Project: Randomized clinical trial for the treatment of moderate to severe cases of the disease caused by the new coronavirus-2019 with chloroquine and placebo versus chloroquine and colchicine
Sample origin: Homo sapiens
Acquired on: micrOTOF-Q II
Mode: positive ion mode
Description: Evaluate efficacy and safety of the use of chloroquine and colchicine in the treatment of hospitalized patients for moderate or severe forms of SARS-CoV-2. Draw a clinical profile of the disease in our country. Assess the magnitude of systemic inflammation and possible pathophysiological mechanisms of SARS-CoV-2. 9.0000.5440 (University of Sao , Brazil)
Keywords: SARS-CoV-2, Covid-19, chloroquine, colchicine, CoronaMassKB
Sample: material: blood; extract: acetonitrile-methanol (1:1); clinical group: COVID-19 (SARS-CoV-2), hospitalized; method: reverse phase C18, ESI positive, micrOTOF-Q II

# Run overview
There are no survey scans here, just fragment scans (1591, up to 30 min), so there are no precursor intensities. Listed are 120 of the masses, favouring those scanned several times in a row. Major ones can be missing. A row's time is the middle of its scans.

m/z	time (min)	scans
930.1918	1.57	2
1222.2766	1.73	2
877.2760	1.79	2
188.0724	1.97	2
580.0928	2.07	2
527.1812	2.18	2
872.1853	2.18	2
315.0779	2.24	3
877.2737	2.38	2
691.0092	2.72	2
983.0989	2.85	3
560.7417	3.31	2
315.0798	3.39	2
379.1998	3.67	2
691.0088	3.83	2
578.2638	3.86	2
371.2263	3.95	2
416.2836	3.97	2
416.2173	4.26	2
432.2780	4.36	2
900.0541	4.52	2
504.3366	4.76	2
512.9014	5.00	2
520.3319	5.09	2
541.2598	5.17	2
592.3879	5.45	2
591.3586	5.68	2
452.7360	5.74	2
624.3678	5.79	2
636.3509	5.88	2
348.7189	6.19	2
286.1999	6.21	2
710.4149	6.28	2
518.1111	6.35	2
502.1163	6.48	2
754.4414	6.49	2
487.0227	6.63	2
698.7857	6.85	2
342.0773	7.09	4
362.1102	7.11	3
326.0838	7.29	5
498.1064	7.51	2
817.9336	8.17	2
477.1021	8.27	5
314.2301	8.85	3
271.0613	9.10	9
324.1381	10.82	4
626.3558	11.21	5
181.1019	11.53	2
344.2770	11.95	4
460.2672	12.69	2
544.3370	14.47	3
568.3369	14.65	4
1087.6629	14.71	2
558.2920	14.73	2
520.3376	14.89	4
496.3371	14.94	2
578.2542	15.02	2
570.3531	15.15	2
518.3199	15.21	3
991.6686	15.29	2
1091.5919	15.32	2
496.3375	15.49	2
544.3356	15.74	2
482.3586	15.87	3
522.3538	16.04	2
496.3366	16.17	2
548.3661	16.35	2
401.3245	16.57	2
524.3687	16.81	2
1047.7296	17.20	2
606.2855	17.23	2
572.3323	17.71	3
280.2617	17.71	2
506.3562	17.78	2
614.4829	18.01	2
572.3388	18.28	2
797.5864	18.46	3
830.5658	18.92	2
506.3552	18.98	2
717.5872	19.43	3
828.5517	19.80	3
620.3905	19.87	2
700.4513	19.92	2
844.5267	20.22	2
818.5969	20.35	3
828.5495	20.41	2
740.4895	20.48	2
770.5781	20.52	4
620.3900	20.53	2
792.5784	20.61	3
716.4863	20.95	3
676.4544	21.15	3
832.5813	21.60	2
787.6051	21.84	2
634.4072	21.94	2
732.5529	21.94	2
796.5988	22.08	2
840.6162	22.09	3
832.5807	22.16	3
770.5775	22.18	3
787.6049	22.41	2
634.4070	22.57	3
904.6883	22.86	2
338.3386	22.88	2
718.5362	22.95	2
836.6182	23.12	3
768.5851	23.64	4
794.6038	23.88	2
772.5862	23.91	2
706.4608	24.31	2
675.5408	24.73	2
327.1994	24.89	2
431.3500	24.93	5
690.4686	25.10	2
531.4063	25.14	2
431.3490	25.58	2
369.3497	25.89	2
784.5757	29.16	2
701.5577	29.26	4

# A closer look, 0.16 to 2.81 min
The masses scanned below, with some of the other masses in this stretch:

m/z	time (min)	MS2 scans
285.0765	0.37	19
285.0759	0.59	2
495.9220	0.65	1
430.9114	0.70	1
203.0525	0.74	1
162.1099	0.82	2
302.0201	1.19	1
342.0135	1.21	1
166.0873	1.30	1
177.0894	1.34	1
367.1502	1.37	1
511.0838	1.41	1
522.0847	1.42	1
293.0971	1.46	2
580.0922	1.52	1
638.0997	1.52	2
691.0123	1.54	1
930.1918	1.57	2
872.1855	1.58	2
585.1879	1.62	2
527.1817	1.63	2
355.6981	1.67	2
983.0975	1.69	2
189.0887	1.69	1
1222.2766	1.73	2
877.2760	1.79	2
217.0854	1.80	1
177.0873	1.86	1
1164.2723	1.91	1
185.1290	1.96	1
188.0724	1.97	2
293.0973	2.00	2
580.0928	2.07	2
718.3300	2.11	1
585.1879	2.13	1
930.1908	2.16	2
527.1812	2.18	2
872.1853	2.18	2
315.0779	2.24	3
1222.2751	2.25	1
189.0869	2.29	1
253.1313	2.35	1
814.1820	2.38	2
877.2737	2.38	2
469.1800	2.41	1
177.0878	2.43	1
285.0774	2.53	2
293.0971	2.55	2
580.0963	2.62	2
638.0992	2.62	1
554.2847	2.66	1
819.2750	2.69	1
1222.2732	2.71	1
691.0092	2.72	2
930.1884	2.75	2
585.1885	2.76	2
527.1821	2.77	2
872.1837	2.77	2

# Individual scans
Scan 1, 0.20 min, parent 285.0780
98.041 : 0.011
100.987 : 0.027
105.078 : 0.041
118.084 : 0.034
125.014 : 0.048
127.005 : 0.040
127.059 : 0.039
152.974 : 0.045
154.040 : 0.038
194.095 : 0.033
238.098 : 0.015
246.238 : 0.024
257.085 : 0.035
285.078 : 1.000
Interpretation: Ion formula probably C16H14ClN2O+.

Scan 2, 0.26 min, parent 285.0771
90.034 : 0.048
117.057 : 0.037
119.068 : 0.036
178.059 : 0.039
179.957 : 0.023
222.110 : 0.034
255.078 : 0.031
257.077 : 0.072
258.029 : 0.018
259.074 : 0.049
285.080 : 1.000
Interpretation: Ion formula probably C16H14ClN2O+.

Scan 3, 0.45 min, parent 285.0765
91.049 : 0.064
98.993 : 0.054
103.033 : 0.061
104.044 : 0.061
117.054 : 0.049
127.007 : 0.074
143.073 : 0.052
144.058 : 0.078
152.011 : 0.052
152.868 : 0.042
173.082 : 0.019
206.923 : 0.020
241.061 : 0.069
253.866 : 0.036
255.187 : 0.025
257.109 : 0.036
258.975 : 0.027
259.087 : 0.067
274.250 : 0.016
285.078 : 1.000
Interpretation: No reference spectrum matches. No formula scored well. Losses from the precursor: C2H8NO4P to 144.058. Fragments with one fitting formula: 117.054 C5H9O3+.

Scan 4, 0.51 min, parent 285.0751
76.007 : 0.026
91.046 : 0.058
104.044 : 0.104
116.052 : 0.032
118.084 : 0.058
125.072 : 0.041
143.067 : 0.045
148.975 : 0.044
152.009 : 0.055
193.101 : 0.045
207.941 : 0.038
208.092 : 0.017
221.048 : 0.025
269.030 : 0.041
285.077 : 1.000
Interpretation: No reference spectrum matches. No formula scored well.

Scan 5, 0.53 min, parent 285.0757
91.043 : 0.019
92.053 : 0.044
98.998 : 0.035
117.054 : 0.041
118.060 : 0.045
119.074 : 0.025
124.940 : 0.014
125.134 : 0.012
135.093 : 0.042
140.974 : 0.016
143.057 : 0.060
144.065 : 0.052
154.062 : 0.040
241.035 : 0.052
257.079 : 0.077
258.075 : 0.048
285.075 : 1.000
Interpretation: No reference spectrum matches. No formula scored well. Losses from the precursor: CO to 257.079. Fragments with one fitting formula: 117.054 C5H9O3+.

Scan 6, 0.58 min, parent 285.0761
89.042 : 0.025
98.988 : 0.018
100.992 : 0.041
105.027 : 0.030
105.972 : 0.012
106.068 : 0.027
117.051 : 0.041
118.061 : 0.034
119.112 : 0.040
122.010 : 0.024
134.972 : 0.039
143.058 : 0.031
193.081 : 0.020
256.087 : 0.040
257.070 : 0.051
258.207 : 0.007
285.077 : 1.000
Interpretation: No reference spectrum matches. No formula scored well.

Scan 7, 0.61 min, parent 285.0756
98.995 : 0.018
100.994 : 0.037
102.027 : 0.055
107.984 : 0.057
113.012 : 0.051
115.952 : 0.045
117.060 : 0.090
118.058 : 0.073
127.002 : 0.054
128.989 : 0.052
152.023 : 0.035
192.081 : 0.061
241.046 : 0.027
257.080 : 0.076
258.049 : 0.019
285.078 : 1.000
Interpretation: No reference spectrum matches. No formula scored well. Losses from the precursor: CO to 257.080. Fragments with one fitting formula: 127.002 C5H3O4+.

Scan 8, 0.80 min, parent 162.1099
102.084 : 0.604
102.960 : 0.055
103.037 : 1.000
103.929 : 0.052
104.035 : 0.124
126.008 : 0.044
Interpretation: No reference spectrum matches. No formula scored well. Losses from the precursor: C3H9N to 103.037. Fragments with one fitting formula: 103.037 C4H7O3+.

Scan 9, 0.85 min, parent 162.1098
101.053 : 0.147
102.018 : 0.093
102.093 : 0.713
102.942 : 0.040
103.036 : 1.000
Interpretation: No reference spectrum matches. No formula scored well. Losses from the precursor: C3H9N to 103.036.

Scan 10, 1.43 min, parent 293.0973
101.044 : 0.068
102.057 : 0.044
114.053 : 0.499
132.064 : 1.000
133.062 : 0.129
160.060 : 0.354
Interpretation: Likely EDTA, O=C(O)CN(CCN(CC(=O)O)CC(=O)O)CC(=O)O (C10H16N2O8, [M+H]+). Class: Carboxylic acids and derivatives.
Ranked candidates for C10H16N2O8 [M+H]+:
- 0.87 EDTA, O=C(O)CN(CCN(CC(=O)O)CC(=O)O)CC(=O)O
- 0.13 none of these

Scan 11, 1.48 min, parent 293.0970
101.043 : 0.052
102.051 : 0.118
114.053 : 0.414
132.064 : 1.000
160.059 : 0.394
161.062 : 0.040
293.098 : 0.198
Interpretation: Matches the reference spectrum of EDTA. Formula C10H16N2O8, ion [M+H]+, structure O=C(O)CN(CCN(CC(=O)O)CC(=O)O)CC(=O)O. A positional isomer or stereoisomer could give the same spectrum.

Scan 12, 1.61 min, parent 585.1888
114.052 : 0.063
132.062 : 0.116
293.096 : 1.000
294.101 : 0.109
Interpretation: Ion formula C20H33N4O16+; adduct and structure open.

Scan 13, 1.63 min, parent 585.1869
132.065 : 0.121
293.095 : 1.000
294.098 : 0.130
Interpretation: Ion formula C20H33N4O16+; adduct and structure open.

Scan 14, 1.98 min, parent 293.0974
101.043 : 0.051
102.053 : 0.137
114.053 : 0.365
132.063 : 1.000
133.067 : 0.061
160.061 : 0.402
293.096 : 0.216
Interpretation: [M+H]+ of EDTA (C10H16N2O8); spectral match. O=C(O)CN(CCN(CC(=O)O)CC(=O)O)CC(=O)O

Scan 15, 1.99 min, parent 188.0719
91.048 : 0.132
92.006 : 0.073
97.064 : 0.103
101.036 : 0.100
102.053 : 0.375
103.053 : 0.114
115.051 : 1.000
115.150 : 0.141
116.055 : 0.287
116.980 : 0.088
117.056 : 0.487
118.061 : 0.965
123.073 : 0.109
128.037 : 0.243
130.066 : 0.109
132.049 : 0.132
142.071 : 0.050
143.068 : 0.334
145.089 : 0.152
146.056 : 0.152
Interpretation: Ion formula probably C11H10NO2+. This scan alone may not settle the call. Much of the strong signal is not assigned to this ion.

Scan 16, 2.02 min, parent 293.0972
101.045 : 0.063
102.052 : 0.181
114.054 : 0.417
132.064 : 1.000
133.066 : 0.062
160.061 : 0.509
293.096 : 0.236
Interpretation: C10H16N2O8, seen as [M+H]+. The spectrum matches EDTA, O=C(O)CN(CCN(CC(=O)O)CC(=O)O)CC(=O)O (MSI level 2).

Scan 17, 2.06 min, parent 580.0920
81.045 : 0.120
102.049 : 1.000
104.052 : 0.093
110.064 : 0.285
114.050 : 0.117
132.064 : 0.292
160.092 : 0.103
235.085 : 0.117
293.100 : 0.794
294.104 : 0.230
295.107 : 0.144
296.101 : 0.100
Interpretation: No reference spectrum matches. No formula scored well. Fragments with one fitting formula: 132.064 C5H10NO3+, 81.045 C4H5N2+.

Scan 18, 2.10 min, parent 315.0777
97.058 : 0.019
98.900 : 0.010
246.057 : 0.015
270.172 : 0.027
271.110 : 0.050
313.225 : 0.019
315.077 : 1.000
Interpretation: Ion formula C10H16N2NaO8+; adduct and structure open. Another ion of the same compound would help confirm this.

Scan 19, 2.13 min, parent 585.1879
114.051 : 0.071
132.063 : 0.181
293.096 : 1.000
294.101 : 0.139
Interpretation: Ion formula C20H33N4O16+; adduct and structure open.

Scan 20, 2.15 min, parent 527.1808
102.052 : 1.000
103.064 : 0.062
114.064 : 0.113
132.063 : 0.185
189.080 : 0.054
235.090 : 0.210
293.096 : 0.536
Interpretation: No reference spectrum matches. No formula scored well.

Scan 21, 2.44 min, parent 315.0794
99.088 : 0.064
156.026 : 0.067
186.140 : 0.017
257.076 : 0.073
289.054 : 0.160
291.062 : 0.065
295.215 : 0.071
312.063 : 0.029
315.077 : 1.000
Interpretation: Ion formula probably C10H16N2NaO8+.

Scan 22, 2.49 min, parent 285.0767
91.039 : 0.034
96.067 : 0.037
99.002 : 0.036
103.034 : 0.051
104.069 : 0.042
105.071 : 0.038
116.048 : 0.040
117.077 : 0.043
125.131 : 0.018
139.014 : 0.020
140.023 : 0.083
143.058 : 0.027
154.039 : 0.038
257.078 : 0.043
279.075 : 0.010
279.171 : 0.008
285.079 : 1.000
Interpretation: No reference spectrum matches. No formula scored well. Fragments with one fitting formula: 104.069 C4H10NO2+.

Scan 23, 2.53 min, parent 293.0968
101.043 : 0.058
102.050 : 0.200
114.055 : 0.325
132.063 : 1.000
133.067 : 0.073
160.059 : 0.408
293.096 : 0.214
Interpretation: EDTA, C10H16N2O8, [M+H]+, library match (level 2). SMILES O=C(O)CN(CCN(CC(=O)O)CC(=O)O)CC(=O)O

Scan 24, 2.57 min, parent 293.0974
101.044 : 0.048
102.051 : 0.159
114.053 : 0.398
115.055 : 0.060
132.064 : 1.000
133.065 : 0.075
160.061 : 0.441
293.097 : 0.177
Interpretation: EDTA, O=C(O)CN(CCN(CC(=O)O)CC(=O)O)CC(=O)O or a close isomer (C10H16N2O8, [M+H]+). Class: Carboxylic acids and derivatives.
Ranked candidates for C10H16N2O8 [M+H]+:
- 0.47 EDTA, O=C(O)CN(CCN(CC(=O)O)CC(=O)O)CC(=O)O
- 0.53 none of these

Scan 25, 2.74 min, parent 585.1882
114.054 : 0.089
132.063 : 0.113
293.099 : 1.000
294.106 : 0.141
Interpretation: Ion formula C20H33N4O16+; adduct and structure open. Class: Carboxylic acids and derivatives.

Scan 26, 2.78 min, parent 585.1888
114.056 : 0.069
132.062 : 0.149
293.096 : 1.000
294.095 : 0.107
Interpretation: Ion formula C20H33N4O16+; adduct and structure open. Class: Carboxylic acids and derivatives.

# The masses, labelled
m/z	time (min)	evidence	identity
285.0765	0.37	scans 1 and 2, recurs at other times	tentatively C16H14ClN2O+ (perhaps background, or a peak's tail)
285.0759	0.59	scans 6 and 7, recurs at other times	unassigned (perhaps background, or a peak's tail)
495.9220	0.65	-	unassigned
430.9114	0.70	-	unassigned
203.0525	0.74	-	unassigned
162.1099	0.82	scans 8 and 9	unassigned
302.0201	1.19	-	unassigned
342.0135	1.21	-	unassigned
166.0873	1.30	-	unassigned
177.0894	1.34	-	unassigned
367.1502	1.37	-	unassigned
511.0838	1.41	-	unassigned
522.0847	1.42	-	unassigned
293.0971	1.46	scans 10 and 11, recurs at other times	likely EDTA, C10H16N2O8 [M+H]+, usually a lab contaminant (perhaps background, or a peak's tail)
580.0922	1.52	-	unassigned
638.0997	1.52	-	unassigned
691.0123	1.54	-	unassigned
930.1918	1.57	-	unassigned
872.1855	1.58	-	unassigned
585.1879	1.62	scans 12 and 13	C20H33N4O16+
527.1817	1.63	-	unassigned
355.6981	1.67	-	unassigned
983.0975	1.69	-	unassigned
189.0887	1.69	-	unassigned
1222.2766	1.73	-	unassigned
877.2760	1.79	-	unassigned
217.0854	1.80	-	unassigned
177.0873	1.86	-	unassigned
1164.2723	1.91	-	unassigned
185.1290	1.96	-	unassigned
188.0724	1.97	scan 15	tentatively C11H10NO2+ (the spectrum may be mixed)
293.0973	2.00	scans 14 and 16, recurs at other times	putatively EDTA, C10H16N2O8 [M+H]+, usually a lab contaminant (perhaps background, or a peak's tail)
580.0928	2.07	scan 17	unassigned
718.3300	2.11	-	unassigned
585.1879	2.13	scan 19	C20H33N4O16+
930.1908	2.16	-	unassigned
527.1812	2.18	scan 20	unassigned
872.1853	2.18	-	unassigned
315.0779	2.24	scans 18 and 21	probably C10H16N2NaO8+
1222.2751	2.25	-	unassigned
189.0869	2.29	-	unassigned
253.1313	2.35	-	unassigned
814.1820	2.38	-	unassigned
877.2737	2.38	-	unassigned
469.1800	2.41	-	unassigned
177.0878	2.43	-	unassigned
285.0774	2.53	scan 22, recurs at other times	unassigned (perhaps background, or a peak's tail)
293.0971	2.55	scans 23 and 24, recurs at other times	putatively EDTA, C10H16N2O8 [M+H]+, usually a lab contaminant (perhaps background, or a peak's tail)
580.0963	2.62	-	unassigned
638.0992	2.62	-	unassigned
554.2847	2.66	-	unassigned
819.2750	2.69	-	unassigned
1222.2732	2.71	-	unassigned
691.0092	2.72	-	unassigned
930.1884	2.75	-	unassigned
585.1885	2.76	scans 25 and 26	C20H33N4O16+
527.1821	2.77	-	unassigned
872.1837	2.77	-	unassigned